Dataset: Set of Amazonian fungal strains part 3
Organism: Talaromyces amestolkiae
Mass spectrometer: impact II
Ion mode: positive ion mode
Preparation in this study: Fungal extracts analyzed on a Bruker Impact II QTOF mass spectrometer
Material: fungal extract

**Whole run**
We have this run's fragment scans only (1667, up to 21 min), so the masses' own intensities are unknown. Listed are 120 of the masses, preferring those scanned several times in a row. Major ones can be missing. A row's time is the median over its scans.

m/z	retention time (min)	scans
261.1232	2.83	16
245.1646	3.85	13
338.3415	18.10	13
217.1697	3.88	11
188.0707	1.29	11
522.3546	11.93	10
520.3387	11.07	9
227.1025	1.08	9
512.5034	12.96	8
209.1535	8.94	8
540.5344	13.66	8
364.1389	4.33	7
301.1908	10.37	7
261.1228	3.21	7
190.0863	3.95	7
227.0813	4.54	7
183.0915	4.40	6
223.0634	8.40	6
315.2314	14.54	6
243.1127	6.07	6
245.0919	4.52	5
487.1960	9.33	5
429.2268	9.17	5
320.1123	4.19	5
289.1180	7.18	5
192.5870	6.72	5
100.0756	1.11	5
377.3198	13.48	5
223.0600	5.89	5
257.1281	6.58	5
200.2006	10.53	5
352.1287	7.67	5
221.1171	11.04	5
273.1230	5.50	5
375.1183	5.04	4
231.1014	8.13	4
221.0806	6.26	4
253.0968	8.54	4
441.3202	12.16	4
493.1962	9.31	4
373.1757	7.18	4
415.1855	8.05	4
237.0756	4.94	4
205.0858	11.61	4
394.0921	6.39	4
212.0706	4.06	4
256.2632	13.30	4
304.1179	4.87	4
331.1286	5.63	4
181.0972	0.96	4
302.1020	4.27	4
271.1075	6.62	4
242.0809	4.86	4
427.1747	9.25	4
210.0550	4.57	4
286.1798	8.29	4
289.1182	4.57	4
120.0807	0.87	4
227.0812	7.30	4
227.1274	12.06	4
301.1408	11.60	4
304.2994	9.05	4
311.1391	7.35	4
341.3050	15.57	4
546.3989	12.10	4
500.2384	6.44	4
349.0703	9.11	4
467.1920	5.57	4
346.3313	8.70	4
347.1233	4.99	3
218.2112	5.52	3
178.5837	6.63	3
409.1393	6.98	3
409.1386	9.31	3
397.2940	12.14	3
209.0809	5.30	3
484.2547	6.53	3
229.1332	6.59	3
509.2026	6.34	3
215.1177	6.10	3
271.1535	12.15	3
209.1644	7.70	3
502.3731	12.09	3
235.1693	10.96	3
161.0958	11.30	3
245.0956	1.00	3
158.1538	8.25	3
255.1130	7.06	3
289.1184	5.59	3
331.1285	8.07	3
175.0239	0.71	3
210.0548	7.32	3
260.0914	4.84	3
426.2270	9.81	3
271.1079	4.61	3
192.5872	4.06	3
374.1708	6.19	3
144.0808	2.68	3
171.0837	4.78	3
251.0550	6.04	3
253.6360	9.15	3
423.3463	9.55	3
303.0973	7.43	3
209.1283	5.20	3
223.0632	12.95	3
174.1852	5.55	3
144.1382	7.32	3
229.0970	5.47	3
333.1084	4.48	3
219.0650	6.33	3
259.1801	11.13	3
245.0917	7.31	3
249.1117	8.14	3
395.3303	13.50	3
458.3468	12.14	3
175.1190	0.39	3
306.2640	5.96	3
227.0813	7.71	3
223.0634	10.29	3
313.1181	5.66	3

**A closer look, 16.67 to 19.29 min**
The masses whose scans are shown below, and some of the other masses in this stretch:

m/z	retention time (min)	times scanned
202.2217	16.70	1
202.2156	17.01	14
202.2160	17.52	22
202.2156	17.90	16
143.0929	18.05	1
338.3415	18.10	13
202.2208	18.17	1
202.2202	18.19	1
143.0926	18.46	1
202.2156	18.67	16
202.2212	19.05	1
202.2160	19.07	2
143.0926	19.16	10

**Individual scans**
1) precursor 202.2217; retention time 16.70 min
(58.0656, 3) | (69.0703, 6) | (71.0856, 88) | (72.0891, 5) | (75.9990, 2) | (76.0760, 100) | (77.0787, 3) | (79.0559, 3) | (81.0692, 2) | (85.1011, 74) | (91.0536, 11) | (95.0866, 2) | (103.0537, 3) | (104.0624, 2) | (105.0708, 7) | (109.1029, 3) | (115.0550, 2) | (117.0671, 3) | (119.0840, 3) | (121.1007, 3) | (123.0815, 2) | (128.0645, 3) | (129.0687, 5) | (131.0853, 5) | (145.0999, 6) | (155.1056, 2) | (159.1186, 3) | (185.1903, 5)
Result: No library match. No formula scored well.

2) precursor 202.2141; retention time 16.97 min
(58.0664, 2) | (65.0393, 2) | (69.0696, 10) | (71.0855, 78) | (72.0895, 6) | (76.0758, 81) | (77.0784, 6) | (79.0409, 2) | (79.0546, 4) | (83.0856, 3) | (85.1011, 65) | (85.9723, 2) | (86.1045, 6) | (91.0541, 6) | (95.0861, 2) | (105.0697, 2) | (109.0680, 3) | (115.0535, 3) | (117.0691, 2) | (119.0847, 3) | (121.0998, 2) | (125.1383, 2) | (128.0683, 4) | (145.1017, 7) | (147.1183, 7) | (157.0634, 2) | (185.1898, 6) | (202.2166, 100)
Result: Ion C12H28NO+, likely [M+H]+ of C12H27NO; structure open.
Fragment ions: m/z 69.0696 C5H9+ | m/z 71.0855 C5H11+ (C7H17NO lost) | m/z 76.0758 C3H10NO+ (C9H18 lost) | m/z 85.1011 C6H13+ (C6H15NO lost) | m/z 185.1898 C12H25O+ (NH3 lost) | m/z 202.2166 C12H28NO+ precursor

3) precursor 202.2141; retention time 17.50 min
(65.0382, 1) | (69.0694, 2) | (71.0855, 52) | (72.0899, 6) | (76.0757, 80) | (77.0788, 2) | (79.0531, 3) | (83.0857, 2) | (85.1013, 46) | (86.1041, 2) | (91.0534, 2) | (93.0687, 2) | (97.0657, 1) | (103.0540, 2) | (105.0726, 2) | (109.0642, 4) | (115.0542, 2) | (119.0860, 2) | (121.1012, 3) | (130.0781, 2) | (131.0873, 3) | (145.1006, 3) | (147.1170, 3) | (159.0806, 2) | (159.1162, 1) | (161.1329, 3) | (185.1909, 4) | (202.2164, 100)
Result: Ion C12H28NO+, likely [M+H]+ of C12H27NO; structure open.
Fragment ions: m/z 71.0855 C5H11+ (C7H17NO lost) | m/z 76.0757 C3H10NO+ (C9H18 lost) | m/z 85.1013 C6H13+ (C6H15NO lost) | m/z 185.1909 C12H25O+ (NH3 lost) | m/z 202.2164 C12H28NO+ precursor

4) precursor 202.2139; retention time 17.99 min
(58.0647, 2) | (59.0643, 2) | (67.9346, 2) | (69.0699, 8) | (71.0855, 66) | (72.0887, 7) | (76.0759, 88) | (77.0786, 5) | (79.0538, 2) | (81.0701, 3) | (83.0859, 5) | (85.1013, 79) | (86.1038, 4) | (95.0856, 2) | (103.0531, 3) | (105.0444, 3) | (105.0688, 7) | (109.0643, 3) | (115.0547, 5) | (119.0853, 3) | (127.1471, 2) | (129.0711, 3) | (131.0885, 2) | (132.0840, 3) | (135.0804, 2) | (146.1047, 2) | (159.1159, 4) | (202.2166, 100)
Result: Ion C12H28NO+, likely [M+H]+ of C12H27NO; structure open.
Fragment ions: m/z 69.0699 C5H9+ | m/z 71.0855 C5H11+ (C7H17NO lost) | m/z 76.0759 C3H10NO+ (C9H18 lost) | m/z 83.0859 C6H11+ | m/z 85.1013 C6H13+ (C6H15NO lost) | m/z 202.2166 C12H28NO+ precursor

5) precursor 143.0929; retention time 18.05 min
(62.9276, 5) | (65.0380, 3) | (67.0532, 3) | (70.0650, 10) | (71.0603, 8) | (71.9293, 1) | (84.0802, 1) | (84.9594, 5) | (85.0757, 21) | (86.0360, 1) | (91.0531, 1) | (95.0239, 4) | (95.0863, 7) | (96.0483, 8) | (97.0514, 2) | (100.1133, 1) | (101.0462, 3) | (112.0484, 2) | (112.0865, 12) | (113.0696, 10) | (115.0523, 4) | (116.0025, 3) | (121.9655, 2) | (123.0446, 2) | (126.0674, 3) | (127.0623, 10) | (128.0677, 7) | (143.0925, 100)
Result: Ion formula probably C5H11N4O+.

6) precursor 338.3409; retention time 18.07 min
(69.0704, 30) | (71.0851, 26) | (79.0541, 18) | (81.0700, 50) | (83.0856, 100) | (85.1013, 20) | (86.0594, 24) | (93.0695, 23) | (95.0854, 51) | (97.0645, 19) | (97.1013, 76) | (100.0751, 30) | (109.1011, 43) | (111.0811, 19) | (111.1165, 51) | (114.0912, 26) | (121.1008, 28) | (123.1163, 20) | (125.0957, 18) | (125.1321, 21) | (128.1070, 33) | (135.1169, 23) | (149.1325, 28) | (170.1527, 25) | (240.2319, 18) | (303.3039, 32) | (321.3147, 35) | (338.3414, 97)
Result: Tentatively the lipid FA 22:1 amide (C22H43NO, [M+H]+).
Fragment ions: m/z 69.0704 C5H9+ | m/z 71.0851 C5H11+ | m/z 79.0541 C6H7+ | m/z 81.0700 C6H9+ | m/z 83.0856 C6H11+ | m/z 85.1013 C6H13+ | m/z 86.0594 C4H8NO+ | m/z 93.0695 C7H9+ | m/z 95.0854 C7H11+ | m/z 97.0645 C6H9O+ | m/z 97.1013 C7H13+ | m/z 100.0751 C5H10NO+ | m/z 109.1011 C8H13+ | m/z 111.0811 C7H11O+ | m/z 111.1165 C8H15+ | m/z 114.0912 C6H12NO+ | m/z 121.1008 C9H13+ | m/z 123.1163 C9H15+ | m/z 125.0957 C8H13O+ | m/z 125.1321 C9H17+ | m/z 128.1070 C7H14NO+ | m/z 135.1169 C10H15+ | m/z 149.1325 C11H17+ | m/z 240.2319 C15H30NO+ (C7H14 lost) | m/z 303.3039 C22H39+ (H2O + NH3 lost) | m/z 321.3147 C22H41O+ (NH3 lost) | m/z 338.3414 C22H44NO+ precursor

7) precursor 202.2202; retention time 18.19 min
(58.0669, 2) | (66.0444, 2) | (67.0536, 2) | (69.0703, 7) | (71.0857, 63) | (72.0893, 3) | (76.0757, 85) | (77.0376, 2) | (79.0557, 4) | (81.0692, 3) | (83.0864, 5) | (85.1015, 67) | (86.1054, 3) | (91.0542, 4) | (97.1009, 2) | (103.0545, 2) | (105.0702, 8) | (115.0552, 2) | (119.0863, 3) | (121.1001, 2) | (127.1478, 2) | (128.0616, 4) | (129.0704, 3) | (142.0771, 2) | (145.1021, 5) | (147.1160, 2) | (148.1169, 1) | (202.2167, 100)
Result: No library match. No formula scored well.

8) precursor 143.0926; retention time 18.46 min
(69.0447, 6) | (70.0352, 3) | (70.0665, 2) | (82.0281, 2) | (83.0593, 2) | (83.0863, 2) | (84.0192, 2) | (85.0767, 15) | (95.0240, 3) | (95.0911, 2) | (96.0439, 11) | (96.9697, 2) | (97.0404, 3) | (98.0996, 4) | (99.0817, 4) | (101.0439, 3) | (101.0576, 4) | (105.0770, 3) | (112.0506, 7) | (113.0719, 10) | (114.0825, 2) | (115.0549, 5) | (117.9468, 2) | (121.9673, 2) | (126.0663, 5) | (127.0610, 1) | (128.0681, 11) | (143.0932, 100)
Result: Ion C5H11N4O+, likely [M+H]+ of C5H10N4O; structure open.

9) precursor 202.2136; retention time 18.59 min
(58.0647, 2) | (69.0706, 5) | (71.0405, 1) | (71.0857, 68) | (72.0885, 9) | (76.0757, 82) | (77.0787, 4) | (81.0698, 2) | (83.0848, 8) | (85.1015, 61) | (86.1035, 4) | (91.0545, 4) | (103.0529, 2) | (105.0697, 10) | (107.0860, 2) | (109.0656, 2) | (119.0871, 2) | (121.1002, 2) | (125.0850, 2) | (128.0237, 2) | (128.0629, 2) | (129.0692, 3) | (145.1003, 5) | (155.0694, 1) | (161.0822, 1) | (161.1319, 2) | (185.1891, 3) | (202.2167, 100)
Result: Ion C12H28NO+, likely [M+H]+ of C12H27NO; structure open.
Fragment ions: m/z 69.0706 C5H9+ | m/z 71.0857 C5H11+ (C7H17NO lost) | m/z 76.0757 C3H10NO+ (C9H18 lost) | m/z 83.0848 C6H11+ | m/z 85.1015 C6H13+ (C6H15NO lost) | m/z 202.2167 C12H28NO+ precursor

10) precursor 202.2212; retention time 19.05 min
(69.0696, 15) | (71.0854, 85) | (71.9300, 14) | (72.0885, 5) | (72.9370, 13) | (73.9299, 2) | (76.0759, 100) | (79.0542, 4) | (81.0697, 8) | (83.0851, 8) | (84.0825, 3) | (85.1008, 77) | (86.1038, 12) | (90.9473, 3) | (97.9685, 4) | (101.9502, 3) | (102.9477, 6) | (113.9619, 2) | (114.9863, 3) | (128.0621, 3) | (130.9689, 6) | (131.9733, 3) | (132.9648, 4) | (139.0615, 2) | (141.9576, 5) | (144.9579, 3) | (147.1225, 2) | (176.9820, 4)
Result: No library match. No formula scored well.

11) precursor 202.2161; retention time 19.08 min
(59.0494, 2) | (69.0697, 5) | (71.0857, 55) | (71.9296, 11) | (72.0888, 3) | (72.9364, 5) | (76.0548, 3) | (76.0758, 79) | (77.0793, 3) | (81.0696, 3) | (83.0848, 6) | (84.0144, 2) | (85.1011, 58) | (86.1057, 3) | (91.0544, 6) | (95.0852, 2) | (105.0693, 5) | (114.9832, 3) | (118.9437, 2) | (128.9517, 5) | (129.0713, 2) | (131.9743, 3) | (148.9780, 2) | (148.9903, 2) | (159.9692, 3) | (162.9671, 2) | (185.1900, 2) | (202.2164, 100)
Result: Ion C12H28NO+, likely [M+H]+ of C12H27NO; structure open.
Fragment ions: m/z 69.0697 C5H9+ | m/z 71.0857 C5H11+ (C7H17NO lost) | m/z 76.0758 C3H10NO+ (C9H18 lost) | m/z 83.0848 C6H11+ | m/z 85.1011 C6H13+ (C6H15NO lost) | m/z 202.2164 C12H28NO+ precursor

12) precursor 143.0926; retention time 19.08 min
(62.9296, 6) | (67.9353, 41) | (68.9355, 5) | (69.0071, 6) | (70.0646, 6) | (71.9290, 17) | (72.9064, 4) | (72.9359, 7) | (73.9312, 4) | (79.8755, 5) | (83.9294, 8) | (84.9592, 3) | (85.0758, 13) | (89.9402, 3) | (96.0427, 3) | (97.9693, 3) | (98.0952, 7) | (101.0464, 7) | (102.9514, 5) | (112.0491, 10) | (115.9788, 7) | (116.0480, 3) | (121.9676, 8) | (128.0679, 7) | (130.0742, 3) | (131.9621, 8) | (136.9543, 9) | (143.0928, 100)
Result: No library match. No formula scored well. Losses from the precursor: C3H6 to 101.0464. By mass alone: 85.0758 C4H9N2+, 70.0646 C4H8N+. Possible markers: 70.0646 (proline immonium).

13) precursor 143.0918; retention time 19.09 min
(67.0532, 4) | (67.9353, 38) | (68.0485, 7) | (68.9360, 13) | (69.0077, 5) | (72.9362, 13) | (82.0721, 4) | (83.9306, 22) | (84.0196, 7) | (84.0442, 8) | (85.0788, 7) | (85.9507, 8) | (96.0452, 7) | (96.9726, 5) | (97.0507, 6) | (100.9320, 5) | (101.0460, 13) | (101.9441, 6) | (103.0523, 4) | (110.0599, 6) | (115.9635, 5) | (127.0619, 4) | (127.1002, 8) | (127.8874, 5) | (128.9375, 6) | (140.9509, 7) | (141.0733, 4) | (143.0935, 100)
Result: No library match. No formula scored well. Losses from the precursor: C3H6 to 101.0460, C2H6O to 97.0507, C3H9N to 84.0196. By mass alone: 97.0507 C3H5N4+, 84.0442 C4H6NO+, 69.0077 C2HN2O+. Possible markers: 84.0442 (glutamate or glutamine fragment).

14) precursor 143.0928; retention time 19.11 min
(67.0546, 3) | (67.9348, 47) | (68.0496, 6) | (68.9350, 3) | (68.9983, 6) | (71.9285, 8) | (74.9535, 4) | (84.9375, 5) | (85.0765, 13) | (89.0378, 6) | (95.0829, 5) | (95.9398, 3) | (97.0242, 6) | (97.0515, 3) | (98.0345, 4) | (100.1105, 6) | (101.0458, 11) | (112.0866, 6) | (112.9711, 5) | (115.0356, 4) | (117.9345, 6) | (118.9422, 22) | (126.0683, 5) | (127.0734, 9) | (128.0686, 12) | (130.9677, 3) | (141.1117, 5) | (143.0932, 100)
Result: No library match. No formula scored well. Losses from the precursor: C3H6 to 101.0458. By mass alone: 112.0866 C5H10N3+, 98.0345 C3H4N3O+, 85.0765 C4H9N2+, 68.0496 C4H6N+, 67.0546 C5H7+.

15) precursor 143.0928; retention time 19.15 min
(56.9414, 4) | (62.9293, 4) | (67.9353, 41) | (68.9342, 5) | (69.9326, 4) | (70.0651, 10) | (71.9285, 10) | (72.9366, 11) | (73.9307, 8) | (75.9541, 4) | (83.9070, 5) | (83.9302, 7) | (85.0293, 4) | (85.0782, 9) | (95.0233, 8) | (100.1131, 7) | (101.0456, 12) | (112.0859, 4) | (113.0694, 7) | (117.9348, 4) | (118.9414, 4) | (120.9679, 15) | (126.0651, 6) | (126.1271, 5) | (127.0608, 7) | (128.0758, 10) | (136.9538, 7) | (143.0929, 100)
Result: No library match. No formula scored well. Losses from the precursor: C3H6 to 101.0456. By mass alone: 70.0651 C4H8N+. Possible markers: 70.0651 (proline immonium).

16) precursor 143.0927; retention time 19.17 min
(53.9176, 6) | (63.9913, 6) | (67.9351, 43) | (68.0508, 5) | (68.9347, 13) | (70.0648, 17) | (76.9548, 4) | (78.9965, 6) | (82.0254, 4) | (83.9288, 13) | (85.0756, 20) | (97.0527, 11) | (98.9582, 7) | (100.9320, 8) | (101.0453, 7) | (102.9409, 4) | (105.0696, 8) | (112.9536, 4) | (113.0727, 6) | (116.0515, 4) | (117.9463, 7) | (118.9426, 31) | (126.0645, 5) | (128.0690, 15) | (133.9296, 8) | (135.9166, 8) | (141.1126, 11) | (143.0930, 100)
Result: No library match. No formula scored well. Losses from the precursor: C3H6 to 101.0453. By mass alone: 85.0756 C4H9N2+, 70.0648 C4H8N+. Possible markers: 70.0648 (proline immonium).

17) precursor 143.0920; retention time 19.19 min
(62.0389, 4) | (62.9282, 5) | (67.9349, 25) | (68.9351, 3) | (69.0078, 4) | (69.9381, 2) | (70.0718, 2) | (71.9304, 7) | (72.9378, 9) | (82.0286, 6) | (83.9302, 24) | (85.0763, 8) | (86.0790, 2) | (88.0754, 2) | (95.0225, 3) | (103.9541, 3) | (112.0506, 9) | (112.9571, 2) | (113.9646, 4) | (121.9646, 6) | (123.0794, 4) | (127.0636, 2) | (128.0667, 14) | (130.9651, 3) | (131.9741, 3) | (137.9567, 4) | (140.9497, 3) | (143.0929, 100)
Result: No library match. No formula scored well. Losses from the precursor: CH5N to 112.0506. By mass alone: 112.0506 C4H6N3O+, 88.0754 C4H10NO+, 85.0763 C4H9N2+, 82.0286 C4H4NO+, 69.0078 C2HN2O+.

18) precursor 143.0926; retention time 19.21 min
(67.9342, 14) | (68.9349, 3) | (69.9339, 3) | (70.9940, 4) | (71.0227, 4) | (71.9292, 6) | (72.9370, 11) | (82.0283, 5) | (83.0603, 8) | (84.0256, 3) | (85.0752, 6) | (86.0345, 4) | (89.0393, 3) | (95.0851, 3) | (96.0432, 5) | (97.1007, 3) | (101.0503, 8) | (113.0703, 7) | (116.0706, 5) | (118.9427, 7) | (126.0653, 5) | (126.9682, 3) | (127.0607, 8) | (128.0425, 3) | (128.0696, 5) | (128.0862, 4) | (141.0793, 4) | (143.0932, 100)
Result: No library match. No formula scored well. Losses from the precursor: NH3 to 126.0653. By mass alone: 116.0706 C5H10NO2+, 113.0703 C5H9N2O+, 97.1007 C7H13+, 95.0851 C7H11+, 83.0603 C4H7N2+, 82.0283 C4H4NO+.

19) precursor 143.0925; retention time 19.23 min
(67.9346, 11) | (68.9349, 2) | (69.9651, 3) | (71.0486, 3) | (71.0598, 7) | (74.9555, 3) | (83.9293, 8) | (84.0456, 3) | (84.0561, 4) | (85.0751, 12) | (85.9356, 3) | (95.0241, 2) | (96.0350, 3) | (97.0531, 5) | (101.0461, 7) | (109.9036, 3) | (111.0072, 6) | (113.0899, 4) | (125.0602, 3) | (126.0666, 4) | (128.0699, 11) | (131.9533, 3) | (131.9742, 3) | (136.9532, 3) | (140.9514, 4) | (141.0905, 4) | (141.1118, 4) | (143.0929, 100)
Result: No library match. No formula scored well. Losses from the precursor: NH3 to 126.0666, C3H6 to 101.0461. By mass alone: 71.0598 C3H7N2+.

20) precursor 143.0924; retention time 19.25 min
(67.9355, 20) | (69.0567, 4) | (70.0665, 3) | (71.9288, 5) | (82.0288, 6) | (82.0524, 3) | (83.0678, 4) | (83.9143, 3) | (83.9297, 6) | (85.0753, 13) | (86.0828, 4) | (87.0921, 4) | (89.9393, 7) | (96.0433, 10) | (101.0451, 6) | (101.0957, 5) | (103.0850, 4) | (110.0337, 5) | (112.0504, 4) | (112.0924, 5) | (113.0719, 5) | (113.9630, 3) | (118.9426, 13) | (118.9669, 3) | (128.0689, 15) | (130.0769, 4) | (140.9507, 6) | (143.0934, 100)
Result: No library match. No formula scored well. Losses from the precursor: CH5N to 112.0504, C3H6 to 101.0451. By mass alone: 112.0504 C4H6N3O+, 87.0921 C4H11N2+, 82.0288 C4H4NO+.

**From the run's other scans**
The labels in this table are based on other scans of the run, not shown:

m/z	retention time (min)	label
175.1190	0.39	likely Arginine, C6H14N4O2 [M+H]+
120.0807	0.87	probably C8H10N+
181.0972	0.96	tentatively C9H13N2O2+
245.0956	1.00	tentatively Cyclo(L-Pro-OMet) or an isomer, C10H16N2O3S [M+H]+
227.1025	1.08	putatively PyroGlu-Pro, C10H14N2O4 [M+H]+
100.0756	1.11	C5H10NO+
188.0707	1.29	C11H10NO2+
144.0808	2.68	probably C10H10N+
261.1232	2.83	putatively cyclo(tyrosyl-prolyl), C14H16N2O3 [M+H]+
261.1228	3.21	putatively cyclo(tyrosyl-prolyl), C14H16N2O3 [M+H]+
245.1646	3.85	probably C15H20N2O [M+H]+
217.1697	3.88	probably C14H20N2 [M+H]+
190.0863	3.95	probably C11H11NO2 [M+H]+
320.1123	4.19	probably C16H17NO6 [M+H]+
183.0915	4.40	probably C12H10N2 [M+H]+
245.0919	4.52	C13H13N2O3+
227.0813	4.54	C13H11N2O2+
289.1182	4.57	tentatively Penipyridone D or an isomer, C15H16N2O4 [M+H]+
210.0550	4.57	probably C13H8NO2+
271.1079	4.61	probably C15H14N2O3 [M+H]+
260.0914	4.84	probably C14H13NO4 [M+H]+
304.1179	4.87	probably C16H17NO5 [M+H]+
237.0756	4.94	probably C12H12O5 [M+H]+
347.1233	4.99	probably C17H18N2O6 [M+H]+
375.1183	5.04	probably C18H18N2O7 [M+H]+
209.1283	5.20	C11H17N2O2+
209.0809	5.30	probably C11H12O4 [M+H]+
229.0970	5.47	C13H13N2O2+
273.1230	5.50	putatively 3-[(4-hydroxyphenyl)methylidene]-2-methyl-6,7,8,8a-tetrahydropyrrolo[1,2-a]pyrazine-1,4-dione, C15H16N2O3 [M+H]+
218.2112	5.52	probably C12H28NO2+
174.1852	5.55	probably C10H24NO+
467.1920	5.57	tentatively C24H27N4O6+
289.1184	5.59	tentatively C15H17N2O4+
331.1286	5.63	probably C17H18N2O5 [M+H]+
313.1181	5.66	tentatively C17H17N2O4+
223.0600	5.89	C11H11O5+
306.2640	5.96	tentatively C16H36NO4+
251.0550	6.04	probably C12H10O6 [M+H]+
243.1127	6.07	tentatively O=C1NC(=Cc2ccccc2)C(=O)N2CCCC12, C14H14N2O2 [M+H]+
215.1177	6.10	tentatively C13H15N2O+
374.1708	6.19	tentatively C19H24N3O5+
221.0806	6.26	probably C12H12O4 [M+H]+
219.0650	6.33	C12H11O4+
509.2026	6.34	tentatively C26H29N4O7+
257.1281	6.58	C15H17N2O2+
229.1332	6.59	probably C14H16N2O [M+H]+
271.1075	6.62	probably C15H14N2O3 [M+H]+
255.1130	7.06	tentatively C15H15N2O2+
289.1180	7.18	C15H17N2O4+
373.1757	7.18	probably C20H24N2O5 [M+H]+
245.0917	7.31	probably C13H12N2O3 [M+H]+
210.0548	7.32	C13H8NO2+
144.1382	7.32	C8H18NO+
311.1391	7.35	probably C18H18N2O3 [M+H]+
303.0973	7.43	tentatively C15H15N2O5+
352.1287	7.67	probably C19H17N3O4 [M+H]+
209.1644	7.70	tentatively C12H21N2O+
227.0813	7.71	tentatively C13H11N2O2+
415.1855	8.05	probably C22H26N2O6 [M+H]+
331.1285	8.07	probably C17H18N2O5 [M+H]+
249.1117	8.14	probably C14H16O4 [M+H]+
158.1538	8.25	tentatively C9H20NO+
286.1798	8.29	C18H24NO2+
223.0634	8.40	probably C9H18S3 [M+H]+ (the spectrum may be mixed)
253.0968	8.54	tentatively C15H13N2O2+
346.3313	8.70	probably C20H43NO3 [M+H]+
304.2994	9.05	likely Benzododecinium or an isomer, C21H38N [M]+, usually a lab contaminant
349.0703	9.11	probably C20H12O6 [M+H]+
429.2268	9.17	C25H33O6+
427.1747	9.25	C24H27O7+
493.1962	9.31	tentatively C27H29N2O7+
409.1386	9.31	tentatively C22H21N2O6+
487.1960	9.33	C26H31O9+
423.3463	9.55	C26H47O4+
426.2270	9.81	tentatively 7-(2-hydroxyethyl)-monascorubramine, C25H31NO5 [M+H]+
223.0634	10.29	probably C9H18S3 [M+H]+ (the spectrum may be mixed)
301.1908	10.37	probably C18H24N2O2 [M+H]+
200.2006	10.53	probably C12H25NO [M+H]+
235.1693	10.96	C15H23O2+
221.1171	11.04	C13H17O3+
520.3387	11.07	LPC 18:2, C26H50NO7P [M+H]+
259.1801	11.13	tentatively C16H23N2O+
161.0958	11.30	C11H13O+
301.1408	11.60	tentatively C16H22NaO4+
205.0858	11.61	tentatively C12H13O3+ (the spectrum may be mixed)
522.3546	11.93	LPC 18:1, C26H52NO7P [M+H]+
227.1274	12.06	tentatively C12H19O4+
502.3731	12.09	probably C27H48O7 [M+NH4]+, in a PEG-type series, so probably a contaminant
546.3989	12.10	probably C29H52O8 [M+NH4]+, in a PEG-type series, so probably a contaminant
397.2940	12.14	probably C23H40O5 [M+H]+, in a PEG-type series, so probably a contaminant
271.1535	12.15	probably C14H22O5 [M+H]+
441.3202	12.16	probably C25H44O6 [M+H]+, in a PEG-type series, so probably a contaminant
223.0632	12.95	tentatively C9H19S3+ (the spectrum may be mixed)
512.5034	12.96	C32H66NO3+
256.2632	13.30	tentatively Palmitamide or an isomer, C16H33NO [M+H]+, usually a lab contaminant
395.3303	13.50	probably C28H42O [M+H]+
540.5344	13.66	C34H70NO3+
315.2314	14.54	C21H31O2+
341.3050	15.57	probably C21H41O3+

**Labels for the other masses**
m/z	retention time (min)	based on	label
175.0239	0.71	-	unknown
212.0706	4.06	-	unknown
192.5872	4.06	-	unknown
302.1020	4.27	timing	probably [M+H-H2O]+ of the molecule that gives 320.1123 (C16H17NO6)
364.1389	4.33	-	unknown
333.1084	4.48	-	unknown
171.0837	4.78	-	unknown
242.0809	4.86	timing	probably [M+H-H2O]+ of the molecule that gives 260.0914 (C14H13NO4)
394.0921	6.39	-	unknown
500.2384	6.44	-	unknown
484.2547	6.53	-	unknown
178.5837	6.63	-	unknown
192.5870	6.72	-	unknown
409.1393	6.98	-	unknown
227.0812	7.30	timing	probably [M+H-H2O]+ of the molecule that gives 245.0917 (C13H12N2O3)
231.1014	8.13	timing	probably [M+H-H2O]+ of the molecule that gives 249.1117 (C14H16O4)
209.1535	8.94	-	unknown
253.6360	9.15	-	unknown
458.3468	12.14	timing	probably [M+NH4]+ of the molecule that gives 441.3202 (C25H44O6), in a PEG-type series, so probably a contaminant
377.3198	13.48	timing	probably [M+H-H2O]+ of the molecule that gives 395.3303 (C28H42O)
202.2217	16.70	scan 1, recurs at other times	unknown (perhaps background, or a peak's tail)
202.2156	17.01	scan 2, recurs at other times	probably C12H27NO [M+H]+ (perhaps background, or a peak's tail)
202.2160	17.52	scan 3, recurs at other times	probably C12H27NO [M+H]+ (perhaps background, or a peak's tail)
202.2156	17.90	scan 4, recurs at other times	probably C12H27NO [M+H]+ (perhaps background, or a peak's tail)
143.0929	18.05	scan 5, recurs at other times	tentatively C5H11N4O+ (perhaps background, or a peak's tail)
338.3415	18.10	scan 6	tentatively FA 22:1 amide, C22H43NO [M+H]+, usually a lab contaminant
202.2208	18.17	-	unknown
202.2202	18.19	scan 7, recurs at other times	unknown (perhaps background, or a peak's tail)
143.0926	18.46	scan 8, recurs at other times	probably C5H10N4O [M+H]+ (perhaps background, or a peak's tail)
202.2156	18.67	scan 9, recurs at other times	probably C12H27NO [M+H]+ (perhaps background, or a peak's tail)
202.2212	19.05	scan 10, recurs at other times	unknown (perhaps background, or a peak's tail)
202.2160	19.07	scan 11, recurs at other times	probably C12H27NO [M+H]+ (perhaps background, or a peak's tail)
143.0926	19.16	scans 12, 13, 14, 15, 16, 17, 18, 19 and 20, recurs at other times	unknown (perhaps background, or a peak's tail)

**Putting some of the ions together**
- At 4.19 min, 2 masses probably come from one molecule, C16H17NO6: 320.1123 [M+H]+ and 302.1020 [M+H-H2O]+.
- At 4.84 min, 2 masses probably come from one molecule, C14H13NO4: 260.0914 [M+H]+ and 242.0809 [M+H-H2O]+.
- At 7.31 min, 2 masses probably come from one molecule, C13H12N2O3: 245.0917 [M+H]+ and 227.0812 [M+H-H2O]+.
- At 8.14 min, 2 masses probably come from one molecule, C14H16O4: 249.1117 [M+H]+ and 231.1014 [M+H-H2O]+.
- At 12.16 min, 2 masses probably come from one molecule, C25H44O6, in a PEG-type series, so probably a contaminant: 441.3202 [M+H]+ and 458.3468 [M+NH4]+.
- At 13.50 min, 2 masses probably come from one molecule, C28H42O: 395.3303 [M+H]+ and 377.3198 [M+H-H2O]+.